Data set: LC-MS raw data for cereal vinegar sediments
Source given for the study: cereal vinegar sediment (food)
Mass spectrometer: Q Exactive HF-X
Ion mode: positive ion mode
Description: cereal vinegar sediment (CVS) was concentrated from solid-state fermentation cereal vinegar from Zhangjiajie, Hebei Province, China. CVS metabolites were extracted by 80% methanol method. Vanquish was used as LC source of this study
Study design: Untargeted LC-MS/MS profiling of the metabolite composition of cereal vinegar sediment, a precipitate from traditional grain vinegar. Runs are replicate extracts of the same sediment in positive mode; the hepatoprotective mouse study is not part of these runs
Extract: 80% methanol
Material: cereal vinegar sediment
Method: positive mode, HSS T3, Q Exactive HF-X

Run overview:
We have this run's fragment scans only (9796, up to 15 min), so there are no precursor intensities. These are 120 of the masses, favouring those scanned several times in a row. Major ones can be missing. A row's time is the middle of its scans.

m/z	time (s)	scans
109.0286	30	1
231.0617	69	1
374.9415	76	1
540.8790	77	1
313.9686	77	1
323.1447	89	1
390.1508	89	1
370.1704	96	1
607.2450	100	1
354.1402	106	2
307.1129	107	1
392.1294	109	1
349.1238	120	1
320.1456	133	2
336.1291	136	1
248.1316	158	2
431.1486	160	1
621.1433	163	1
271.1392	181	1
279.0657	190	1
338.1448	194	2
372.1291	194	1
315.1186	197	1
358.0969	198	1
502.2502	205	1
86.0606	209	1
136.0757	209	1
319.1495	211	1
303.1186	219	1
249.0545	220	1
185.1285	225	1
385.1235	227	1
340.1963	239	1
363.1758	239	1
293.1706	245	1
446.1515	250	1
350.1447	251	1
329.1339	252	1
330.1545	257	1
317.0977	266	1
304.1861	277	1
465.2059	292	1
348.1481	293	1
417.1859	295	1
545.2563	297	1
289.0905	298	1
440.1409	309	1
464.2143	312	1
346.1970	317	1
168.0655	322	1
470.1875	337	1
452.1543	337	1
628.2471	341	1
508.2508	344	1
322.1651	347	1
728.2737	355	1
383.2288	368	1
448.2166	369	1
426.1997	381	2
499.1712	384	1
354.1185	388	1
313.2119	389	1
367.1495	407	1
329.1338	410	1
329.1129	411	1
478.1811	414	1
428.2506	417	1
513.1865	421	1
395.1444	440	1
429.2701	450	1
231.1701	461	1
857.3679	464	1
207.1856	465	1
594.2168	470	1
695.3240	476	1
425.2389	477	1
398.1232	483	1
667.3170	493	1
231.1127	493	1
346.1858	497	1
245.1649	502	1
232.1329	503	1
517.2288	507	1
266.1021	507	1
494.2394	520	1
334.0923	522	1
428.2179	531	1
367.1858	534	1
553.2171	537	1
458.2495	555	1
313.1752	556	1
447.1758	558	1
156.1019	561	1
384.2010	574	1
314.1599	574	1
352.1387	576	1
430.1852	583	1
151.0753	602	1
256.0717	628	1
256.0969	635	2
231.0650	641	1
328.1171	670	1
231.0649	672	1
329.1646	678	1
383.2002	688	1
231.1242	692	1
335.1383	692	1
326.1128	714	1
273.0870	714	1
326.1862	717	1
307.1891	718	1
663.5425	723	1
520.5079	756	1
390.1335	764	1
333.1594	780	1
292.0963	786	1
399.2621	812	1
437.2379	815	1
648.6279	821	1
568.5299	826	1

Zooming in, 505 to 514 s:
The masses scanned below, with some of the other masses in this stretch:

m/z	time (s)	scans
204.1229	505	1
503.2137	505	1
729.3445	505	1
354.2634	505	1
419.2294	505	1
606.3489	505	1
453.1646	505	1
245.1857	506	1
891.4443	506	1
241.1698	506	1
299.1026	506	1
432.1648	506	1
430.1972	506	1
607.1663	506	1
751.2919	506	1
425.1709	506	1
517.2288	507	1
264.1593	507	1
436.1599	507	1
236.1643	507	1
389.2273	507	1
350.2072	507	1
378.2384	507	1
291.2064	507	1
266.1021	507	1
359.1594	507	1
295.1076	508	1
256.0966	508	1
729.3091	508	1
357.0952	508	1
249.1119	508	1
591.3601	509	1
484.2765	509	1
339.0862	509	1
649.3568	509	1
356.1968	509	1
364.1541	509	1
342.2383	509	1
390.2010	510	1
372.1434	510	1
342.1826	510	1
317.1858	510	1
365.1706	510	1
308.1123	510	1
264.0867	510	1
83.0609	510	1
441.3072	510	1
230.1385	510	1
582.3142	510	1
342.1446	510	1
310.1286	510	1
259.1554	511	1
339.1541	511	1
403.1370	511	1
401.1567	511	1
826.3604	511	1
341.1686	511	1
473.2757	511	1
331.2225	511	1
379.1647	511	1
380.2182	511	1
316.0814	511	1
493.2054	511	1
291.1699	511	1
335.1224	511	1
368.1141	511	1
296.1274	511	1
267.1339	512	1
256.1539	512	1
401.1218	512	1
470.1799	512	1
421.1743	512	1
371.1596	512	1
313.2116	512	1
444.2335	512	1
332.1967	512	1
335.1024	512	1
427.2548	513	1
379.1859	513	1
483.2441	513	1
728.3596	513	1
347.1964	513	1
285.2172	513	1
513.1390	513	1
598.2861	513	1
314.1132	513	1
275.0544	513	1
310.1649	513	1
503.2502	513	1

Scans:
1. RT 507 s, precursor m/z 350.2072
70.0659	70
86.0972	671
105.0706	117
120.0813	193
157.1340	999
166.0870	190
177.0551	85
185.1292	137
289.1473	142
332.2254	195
Likely formula C18H27N3O4 ([M+H]+, ion C18H28N3O4+). (p = 0.93).
Fragment ions: 185.1292 C9H17N2O2+ | 177.0551 C10H9O3+ | 166.0870 C9H12NO2+ | 157.1340 C8H17N2O+ | 120.0813 C8H10N+ | 105.0706 C8H9+ | 86.0972 C5H12N+ | 70.0659 C4H8N+

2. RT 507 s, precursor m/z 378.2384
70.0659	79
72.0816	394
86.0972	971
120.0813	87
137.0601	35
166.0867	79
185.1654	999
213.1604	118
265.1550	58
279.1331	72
Likely formula C20H31N3O4 ([M+H]+, ion C20H32N3O4+). (p = 0.98). Likely class: Polypeptides.
Possible structures for C20H31N3O4 [M+H]+ (probability): Ile-Val-Phe, CCC(C)C(N)C(=O)NC(C(=O)NC(Cc1ccccc1)C(=O)O)C(C)C (44%) | Leu-Val-Phe, CC(C)CC(N)C(=O)NC(C(=O)NC(Cc1ccccc1)C(=O)O)C(C)C (4%) | Val-Ile-Phe, CCC(C)C(NC(=O)C(N)C(C)C)C(=O)NC(Cc1ccccc1)C(=O)O (3%) | something else (49%)
Fragment ions: 265.1550 C14H21N2O3+ | 213.1604 C11H21N2O2+ | 185.1654 C10H21N2O+ | 166.0867 C9H12NO2+ | 120.0813 C8H10N+ | 86.0972 C5H12N+ | 72.0816 C4H10N+ | 70.0659 C4H8N+

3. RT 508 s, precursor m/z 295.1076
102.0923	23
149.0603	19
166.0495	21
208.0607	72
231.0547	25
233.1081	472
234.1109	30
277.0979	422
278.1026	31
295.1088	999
Formula C17H14N2O3 ([M+H]+), rings plus double bonds: 12. No structure assigned.
Fragment ions: 295.1088 precursor | 277.0979 C17H13N2O2+ (H2O lost) | 233.1081 C16H13N2+ (CH2O3 lost)

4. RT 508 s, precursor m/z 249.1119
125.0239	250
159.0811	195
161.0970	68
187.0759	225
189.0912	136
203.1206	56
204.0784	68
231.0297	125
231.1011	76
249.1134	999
Formula only (level 4): C14H16O4, [M+H]+.
Fragment ions: 249.1134 precursor | 204.0784 C12H12O3+• | 189.0912 C12H13O2+ (C2H4O2 lost) | 187.0759 C12H11O2+ (C2H6O2 lost) | 161.0970 C11H13O+ (C3H4O3 lost) | 159.0811 C11H11O+ (C3H6O3 lost) | 125.0239 C6H5O3+

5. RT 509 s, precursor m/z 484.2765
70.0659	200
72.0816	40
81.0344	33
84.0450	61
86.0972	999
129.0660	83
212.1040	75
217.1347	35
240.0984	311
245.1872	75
The ion is C22H38N5O7+. (p = 0.98).
Fragment ions: 245.1872 C12H25N2O3+ | 240.0984 C10H14N3O4+ | 212.1040 C9H14N3O3+ | 129.0660 C5H9N2O2+ | 86.0972 C5H12N+ | 84.0450 C4H6NO+ | 72.0816 C4H10N+ | 70.0659 C4H8N+

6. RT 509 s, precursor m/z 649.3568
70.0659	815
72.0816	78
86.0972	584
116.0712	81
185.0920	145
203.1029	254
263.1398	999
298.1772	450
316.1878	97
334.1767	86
The ion is C31H49N6O9+. (p = 0.99). Likely class: Polypeptides.
Fragment ions: 334.1767 C17H24N3O4+ | 316.1878 C14H26N3O5+ | 298.1772 C14H24N3O4+ | 263.1398 C14H19N2O3+ | 203.1029 C8H15N2O4+ | 116.0712 C5H10NO2+ | 86.0972 C5H12N+ | 72.0816 C4H10N+ | 70.0659 C4H8N+

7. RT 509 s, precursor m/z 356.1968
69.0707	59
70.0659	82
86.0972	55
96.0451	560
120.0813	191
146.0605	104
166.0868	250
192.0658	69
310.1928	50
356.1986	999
Likely formula C20H25N3O3 ([M+H]+, ion C20H26N3O3+). (p = 0.85). Likely class: Carboxylic acids and derivatives.
Fragment ions: 356.1986 precursor | 310.1928 C19H24N3O+ (CH2O2 lost) | 192.0658 C10H10NO3+ | 166.0868 C9H12NO2+ | 146.0605 C9H8NO+ | 120.0813 C8H10N+ | 96.0451 C5H6NO+ | 86.0972 C5H12N+ | 70.0659 C4H8N+ | 69.0707 C5H9+

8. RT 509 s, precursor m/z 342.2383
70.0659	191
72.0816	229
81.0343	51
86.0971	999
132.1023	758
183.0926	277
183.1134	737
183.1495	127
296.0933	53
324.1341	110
Likely formula C17H31N3O4 ([M+H]+, ion C17H32N3O4+). (p = 0.97).
Fragment ions: 183.1495 C10H19N2O+ | 183.1134 C9H15N2O2+ | 183.0926 C12H11N2+ | 132.1023 C6H14NO2+ | 86.0971 C5H12N+ | 81.0343 C5H5O+ | 72.0816 C4H10N+ | 70.0659 C4H8N+

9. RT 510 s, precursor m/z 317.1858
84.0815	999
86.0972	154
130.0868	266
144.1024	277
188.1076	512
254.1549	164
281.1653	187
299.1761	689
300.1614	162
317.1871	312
Likely formula C18H24N2O3 ([M+H]+, ion C18H25N2O3+). (p = 0.84).
Fragment ions: 317.1871 precursor | 300.1614 C18H22NO3+ (NH3 lost) | 299.1761 C18H23N2O2+ (H2O lost) | 281.1653 C18H21N2O+ (2 H2O lost) | 254.1549 C17H20NO+ (CH5NO2 lost) | 188.1076 C12H14NO+ | 144.1024 C7H14NO2+ | 130.0868 C6H12NO2+ | 86.0972 C5H12N+ | 84.0815 C5H10N+

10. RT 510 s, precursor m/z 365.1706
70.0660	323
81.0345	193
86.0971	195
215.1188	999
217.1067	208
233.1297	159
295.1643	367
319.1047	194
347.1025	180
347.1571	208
The ion is C18H25N2O6+. (p = 0.98).
Fragment ions: 233.1297 C13H17N2O2+ | 215.1188 C13H15N2O+ | 86.0971 C5H12N+ | 81.0345 C5H5O+ | 70.0660 C4H8N+

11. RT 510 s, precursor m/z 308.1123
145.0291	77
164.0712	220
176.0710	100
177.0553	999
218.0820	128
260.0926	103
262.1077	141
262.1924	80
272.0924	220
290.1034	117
Likely formula C15H17NO6 ([M+H]+, ion C15H18NO6+). (p = 0.82).
Fragment ions: 290.1034 C15H16NO5+ (H2O lost) | 272.0924 C15H14NO4+ (2 H2O lost) | 262.1077 C14H16NO4+ (CH2O2 lost) | 260.0926 C14H14NO4+ (CH4O2 lost) | 218.0820 C12H12NO3+ (C3H6O3 lost) | 177.0553 C10H9O3+ | 176.0710 C10H10NO2+ | 164.0712 C9H10NO2+ | 145.0291 C9H5O2+

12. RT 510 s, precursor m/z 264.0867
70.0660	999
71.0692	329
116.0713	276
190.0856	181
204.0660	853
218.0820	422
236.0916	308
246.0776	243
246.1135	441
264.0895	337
The ion is C13H14NO5+. (p = 1.00).
Fragment ions: 264.0895 precursor | 246.0776 C13H12NO4+ (H2O lost) | 218.0820 C12H12NO3+ (CH2O2 lost) | 204.0660 C11H10NO3+ (C2H4O2 lost) | 116.0713 C5H10NO2+ | 70.0660 C4H8N+

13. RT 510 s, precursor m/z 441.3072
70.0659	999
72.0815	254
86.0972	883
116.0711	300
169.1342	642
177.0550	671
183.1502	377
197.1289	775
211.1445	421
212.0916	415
Likely formula C22H40N4O5 ([M+H]+, ion C22H41N4O5+). (p = 0.97).
Fragment ions: 212.0916 C8H12N4O3+• | 211.1445 C11H19N2O2+ | 197.1289 C10H17N2O2+ | 183.1502 C10H19N2O+ | 177.0550 C10H9O3+ | 169.1342 C9H17N2O+ | 116.0711 C5H10NO2+ | 86.0972 C5H12N+ | 72.0815 C4H10N+ | 70.0659 C4H8N+

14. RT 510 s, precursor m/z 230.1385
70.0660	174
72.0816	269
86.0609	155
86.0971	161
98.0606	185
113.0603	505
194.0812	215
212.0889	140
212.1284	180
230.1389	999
Likely formula C11H19NO4 ([M+H]+, ion C11H20NO4+). (p = 0.98). Likely class: Carboxylic acids and derivatives.
Fragment ions: 230.1389 precursor | 212.1284 C11H18NO3+ (H2O lost) | 113.0603 C6H9O2+ | 98.0606 C5H8NO+ | 86.0971 C5H12N+ | 86.0609 C4H8NO+ | 72.0816 C4H10N+ | 70.0660 C4H8N+

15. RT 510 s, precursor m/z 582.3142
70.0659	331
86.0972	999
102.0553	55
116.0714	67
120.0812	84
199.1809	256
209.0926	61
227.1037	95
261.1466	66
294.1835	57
Likely formula C27H43N5O9 ([M+H]+, ion C27H44N5O9+). (p = 0.85).
Fragment ions: 261.1466 C11H21N2O5+ | 227.1037 C10H15N2O4+ | 209.0926 C10H13N2O3+ | 199.1809 C11H23N2O+ | 120.0812 C8H10N+ | 116.0714 C5H10NO2+ | 102.0553 C4H8NO2+ | 86.0972 C5H12N+ | 70.0659 C4H8N+

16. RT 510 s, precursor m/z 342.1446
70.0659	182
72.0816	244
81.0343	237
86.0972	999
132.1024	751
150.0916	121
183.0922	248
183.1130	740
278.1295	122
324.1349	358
Best ion formula, uncertain: C18H20N3O4+. (p = 0.72).
Fragment ions: 324.1349 C18H18N3O3+ (H2O lost) | 278.1295 C17H16N3O+ (CH2O2 + H2O lost) | 183.1130 C9H15N2O2+ | 183.0922 C12H11N2+ | 150.0916 C9H12NO+ | 132.1024 C6H14NO2+ | 86.0972 C5H12N+ | 81.0343 C5H5O+ | 72.0816 C4H10N+ | 70.0659 C4H8N+

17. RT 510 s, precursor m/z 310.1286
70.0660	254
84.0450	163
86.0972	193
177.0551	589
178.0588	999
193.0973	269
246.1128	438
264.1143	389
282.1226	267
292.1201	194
Best ion formula, uncertain: C15H20NO6+.

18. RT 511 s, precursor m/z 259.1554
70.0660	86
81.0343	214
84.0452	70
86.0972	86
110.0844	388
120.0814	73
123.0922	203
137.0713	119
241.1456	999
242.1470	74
C14H19N4O+ fits the precursor's mass; [M+H]+ of C14H18N4O. Structure not assigned.
Fragment ions: 241.1456 C14H17N4+ (H2O lost) | 137.0713 C7H9N2O+ | 123.0922 C7H11N2+ | 120.0814 C8H10N+ | 86.0972 C5H12N+ | 84.0452 C4H6NO+ | 81.0343 C5H5O+ | 70.0660 C4H8N+

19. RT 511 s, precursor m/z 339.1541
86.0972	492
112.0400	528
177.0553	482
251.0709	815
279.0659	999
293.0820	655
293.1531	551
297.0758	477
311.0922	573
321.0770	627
Best ion formula, uncertain: C16H23N2O6+. This scan alone may not settle the call.

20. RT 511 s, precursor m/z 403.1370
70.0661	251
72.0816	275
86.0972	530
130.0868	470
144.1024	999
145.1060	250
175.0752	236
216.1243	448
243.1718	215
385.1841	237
By mass alone: 144.1024 C7H14NO2+, 130.0868 C6H12NO2+, 86.0972 C5H12N+, 72.0816 C4H10N+, 70.0661 C4H8N+. Often a marker: 86.0972 (leucine or isoleucine immonium), 70.0661 (proline immonium); isomers are possible. No confident formula. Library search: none.

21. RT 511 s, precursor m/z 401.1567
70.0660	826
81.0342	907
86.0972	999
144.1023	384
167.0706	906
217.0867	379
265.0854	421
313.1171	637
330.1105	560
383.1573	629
By mass alone: 144.1023 C7H14NO2+, 86.0972 C5H12N+, 81.0342 C5H5O+, 70.0660 C4H8N+. Often a marker: 86.0972 (leucine or isoleucine immonium), 70.0660 (proline immonium); isomers are possible. No confident formula. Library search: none.

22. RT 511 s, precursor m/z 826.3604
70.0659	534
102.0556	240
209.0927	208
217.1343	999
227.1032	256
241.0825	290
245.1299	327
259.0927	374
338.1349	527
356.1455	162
By mass alone: 102.0556 C4H8NO2+, 70.0659 C4H8N+. Often a marker: 70.0659 (proline immonium); isomers are possible. No confident formula. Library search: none.

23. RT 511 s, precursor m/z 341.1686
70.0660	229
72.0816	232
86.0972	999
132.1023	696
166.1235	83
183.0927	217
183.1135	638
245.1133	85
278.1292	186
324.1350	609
Best ion formula, uncertain: C14H26N2NaO6+. This spectrum alone may not be enough to confirm it. (p = 0.70).
Fragment ions: 245.1133 C10H17N2O5+ (C4H9NaO lost) | 183.1135 C9H15N2O2+ | 183.0927 C12H11N2+ | 166.1235 C10H16NO+ | 132.1023 C6H14NO2+ | 86.0972 C5H12N+ | 72.0816 C4H10N+ | 70.0660 C4H8N+

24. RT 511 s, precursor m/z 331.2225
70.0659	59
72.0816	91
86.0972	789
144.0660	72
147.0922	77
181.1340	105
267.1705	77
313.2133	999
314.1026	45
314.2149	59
Likely formula C16H30N2O5 ([M+H]+, ion C16H31N2O5+). (p = 0.84).
Fragment ions: 313.2133 C16H29N2O4+ (H2O lost) | 267.1705 C14H23N2O3+ | 181.1340 C10H17N2O+ | 147.0922 C9H11N2+ | 144.0660 C6H10NO3+ | 86.0972 C5H12N+ | 72.0816 C4H10N+ | 70.0659 C4H8N+

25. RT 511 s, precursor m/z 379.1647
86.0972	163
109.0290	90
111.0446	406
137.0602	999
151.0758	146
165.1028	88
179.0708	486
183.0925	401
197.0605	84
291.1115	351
Best ion formula, uncertain: C22H23N2O4+. This ion alone may not settle the call. (p = 0.67).
Fragment ions: 197.0605 C13H9O2+ | 183.0925 C12H11N2+ | 179.0708 C10H11O3+ | 165.1028 C9H13N2O+ | 151.0758 C9H11O2+ | 137.0602 C8H9O2+ | 111.0446 C6H7O2+ | 109.0290 C6H5O2+ | 86.0972 C5H12N+

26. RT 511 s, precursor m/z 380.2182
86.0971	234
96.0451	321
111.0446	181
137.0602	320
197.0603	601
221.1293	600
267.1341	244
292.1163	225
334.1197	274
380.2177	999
By mass alone: 111.0446 C6H7O2+, 96.0451 C5H6NO+, 86.0971 C5H12N+. Often a marker: 86.0971 (leucine or isoleucine immonium); isomers are possible. Ranked ion formulas (unconfirmed): C19H30N3O5+, score 0.25. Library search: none.

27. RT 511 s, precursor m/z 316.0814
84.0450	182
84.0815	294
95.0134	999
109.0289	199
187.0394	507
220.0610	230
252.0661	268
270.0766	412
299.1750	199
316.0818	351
Likely formula C16H13NO6 ([M+H]+, ion C16H14NO6+). (p = 0.83).
Fragment ions: 316.0818 precursor | 270.0766 C15H12NO4+ (CH2O2 lost) | 252.0661 C15H10NO3+ (CH2O2 + H2O lost) | 220.0610 C11H10NO4+ (C5H4O2 lost) | 187.0394 C11H7O3+ | 109.0289 C6H5O2+ | 95.0134 C5H3O2+ | 84.0450 C4H6NO+

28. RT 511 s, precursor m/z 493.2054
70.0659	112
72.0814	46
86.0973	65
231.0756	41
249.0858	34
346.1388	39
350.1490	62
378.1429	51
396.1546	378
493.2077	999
By mass alone: 86.0973 C5H12N+, 72.0814 C4H10N+, 70.0659 C4H8N+. Often a marker: 86.0973 (leucine or isoleucine immonium), 70.0659 (proline immonium); isomers are possible. Ranked ion formulas (unconfirmed): C19H34N4O9P+, score 0.09; C24H30N4NaO6+, score 0.08. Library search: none.

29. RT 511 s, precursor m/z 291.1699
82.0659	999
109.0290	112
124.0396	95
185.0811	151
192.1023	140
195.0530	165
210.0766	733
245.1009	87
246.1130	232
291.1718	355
Likely formula C16H22N2O3 ([M+H]+, ion C16H23N2O3+). (p = 0.81).
Fragment ions: 291.1718 precursor | 246.1130 C14H16NO3+ (C2H7N lost) | 192.1023 C11H14NO2+ (C5H9NO lost) | 124.0396 C6H6NO2+ | 109.0290 C6H5O2+ | 82.0659 C5H8N+

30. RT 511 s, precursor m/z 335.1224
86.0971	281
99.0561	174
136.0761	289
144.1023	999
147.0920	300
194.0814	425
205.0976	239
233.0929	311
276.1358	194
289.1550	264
By mass alone: 147.0920 C9H11N2+, 144.1023 C7H14NO2+, 136.0761 C8H10NO+, 99.0561 C4H7N2O+, 86.0971 C5H12N+. Often a marker: 136.0761 (tyrosine immonium), 86.0971 (leucine or isoleucine immonium); isomers are possible. Ranked ion formulas (unconfirmed): C16H19N2O6+, score 0.26. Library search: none.

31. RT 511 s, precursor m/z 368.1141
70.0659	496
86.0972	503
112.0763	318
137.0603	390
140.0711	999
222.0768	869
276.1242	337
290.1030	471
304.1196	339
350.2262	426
Ranked ion formulas (unconfirmed): C20H18NO6+, score 0.57. The first would be C20H17NO6 as [M+H]+. If C20H18NO6+: fragments: 222.0768 C11H12NO4+, 140.0711 C7H10NO2+, 137.0603 C8H9O2+, 112.0763 C6H10NO+, 70.0659 C4H8N+. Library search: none.

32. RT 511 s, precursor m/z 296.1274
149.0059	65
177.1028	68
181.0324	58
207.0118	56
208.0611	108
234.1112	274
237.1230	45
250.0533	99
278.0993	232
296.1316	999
No confident formula. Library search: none.

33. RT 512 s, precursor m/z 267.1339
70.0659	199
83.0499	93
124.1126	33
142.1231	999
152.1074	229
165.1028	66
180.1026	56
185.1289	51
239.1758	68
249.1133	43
The ion is C13H19N2O4+. (p = 0.97).
Fragment ions: 185.1289 C9H17N2O2+ (C4H2O2 lost) | 180.1026 C10H14NO2+ (C3H5NO2 lost) | 165.1028 C9H13N2O+ | 152.1074 C9H14NO+ | 142.1231 C8H16NO+ | 83.0499 C5H7O+ | 70.0659 C4H8N+

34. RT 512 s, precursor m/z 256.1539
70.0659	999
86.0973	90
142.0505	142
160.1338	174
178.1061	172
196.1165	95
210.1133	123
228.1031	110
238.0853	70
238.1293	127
Best ion formula, uncertain: C13H22NO4+. This ion alone may not settle the call. (p = 0.89).
Fragment ions: 210.1133 C11H16NO3+ (C2H6O lost) | 160.1338 C8H18NO2+ (C5H4O2 lost) | 142.0505 C6H8NO3+ | 86.0973 C5H12N+ | 70.0659 C4H8N+

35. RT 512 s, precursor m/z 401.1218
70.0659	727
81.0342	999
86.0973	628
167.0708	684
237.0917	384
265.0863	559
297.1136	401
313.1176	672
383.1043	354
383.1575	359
By mass alone: 86.0973 C5H12N+, 81.0342 C5H5O+, 70.0659 C4H8N+. Often a marker: 86.0973 (leucine or isoleucine immonium), 70.0659 (proline immonium); isomers are possible. No confident formula. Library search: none.

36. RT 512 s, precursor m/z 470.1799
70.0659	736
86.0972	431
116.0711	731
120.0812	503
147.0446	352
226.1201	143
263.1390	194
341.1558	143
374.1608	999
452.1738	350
By mass alone: 120.0812 C8H10N+, 116.0711 C5H10NO2+, 86.0972 C5H12N+, 70.0659 C4H8N+. Often a marker: 120.0812 (phenylalanine immonium), 86.0972 (leucine or isoleucine immonium), 70.0659 (proline immonium); isomers are possible. No confident formula. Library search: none.

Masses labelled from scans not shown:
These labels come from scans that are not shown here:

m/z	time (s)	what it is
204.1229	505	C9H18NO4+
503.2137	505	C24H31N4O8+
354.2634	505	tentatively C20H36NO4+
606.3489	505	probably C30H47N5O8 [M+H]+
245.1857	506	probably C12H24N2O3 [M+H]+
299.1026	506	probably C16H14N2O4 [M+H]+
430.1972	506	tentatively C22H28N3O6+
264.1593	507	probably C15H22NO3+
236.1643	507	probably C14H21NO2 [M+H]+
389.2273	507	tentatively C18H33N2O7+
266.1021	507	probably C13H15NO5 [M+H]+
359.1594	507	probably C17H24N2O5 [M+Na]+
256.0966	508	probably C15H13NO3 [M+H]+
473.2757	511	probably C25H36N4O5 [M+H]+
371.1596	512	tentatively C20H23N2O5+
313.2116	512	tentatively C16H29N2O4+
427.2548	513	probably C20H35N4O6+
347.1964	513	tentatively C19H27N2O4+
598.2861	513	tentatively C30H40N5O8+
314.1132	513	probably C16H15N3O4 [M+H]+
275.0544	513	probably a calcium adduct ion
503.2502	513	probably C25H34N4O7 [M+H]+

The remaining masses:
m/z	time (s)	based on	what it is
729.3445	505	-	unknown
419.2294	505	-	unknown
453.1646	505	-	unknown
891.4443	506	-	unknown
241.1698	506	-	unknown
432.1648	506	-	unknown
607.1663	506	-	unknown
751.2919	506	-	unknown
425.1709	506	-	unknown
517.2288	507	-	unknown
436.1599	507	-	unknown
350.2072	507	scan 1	probably C18H27N3O4 [M+H]+
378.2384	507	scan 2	probably C20H31N3O4 [M+H]+
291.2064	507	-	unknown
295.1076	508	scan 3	probably C17H14N2O3 [M+H]+
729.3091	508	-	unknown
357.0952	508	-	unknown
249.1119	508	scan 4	probably C14H16O4 [M+H]+
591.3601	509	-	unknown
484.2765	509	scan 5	C22H38N5O7+
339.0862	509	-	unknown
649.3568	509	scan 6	C31H49N6O9+
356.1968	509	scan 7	probably C20H25N3O3 [M+H]+
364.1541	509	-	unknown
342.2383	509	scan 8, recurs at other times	probably C17H31N3O4 [M+H]+ (perhaps background, or a peak's tail)
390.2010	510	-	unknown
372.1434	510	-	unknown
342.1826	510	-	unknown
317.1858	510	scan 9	probably C18H24N2O3 [M+H]+
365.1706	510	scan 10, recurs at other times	C18H25N2O6+ (perhaps background, or a peak's tail)
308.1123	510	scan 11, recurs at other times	probably C15H17NO6 [M+H]+ (perhaps background, or a peak's tail)
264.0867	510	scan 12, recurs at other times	C13H14NO5+ (perhaps background, or a peak's tail)
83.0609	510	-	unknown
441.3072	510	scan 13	probably C22H40N4O5 [M+H]+
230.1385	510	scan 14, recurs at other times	probably C11H19NO4 [M+H]+ (perhaps background, or a peak's tail)
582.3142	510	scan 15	probably C27H43N5O9 [M+H]+
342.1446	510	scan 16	tentatively C18H20N3O4+
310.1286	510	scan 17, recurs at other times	tentatively C15H20NO6+ (perhaps background, or a peak's tail)
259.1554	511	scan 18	probably C14H18N4O [M+H]+
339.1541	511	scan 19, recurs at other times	tentatively C16H23N2O6+ (perhaps background, or a peak's tail)
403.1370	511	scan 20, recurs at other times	unknown (perhaps background, or a peak's tail)
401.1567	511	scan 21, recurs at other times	unknown (perhaps background, or a peak's tail)
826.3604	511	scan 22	unknown
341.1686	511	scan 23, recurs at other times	tentatively C14H26N2NaO6+ (perhaps background, or a peak's tail)
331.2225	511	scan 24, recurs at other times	probably C16H30N2O5 [M+H]+ (perhaps background, or a peak's tail)
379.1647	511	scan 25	tentatively C22H23N2O4+
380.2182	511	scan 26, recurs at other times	unknown (perhaps background, or a peak's tail)
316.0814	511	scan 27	probably C16H13NO6 [M+H]+
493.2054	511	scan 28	unknown
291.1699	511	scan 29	probably C16H22N2O3 [M+H]+
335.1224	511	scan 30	unknown
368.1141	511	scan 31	unknown
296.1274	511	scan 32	unknown
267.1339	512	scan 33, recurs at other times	C13H19N2O4+ (perhaps background, or a peak's tail)
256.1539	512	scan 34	tentatively C13H22NO4+
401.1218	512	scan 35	unknown
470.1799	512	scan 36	unknown
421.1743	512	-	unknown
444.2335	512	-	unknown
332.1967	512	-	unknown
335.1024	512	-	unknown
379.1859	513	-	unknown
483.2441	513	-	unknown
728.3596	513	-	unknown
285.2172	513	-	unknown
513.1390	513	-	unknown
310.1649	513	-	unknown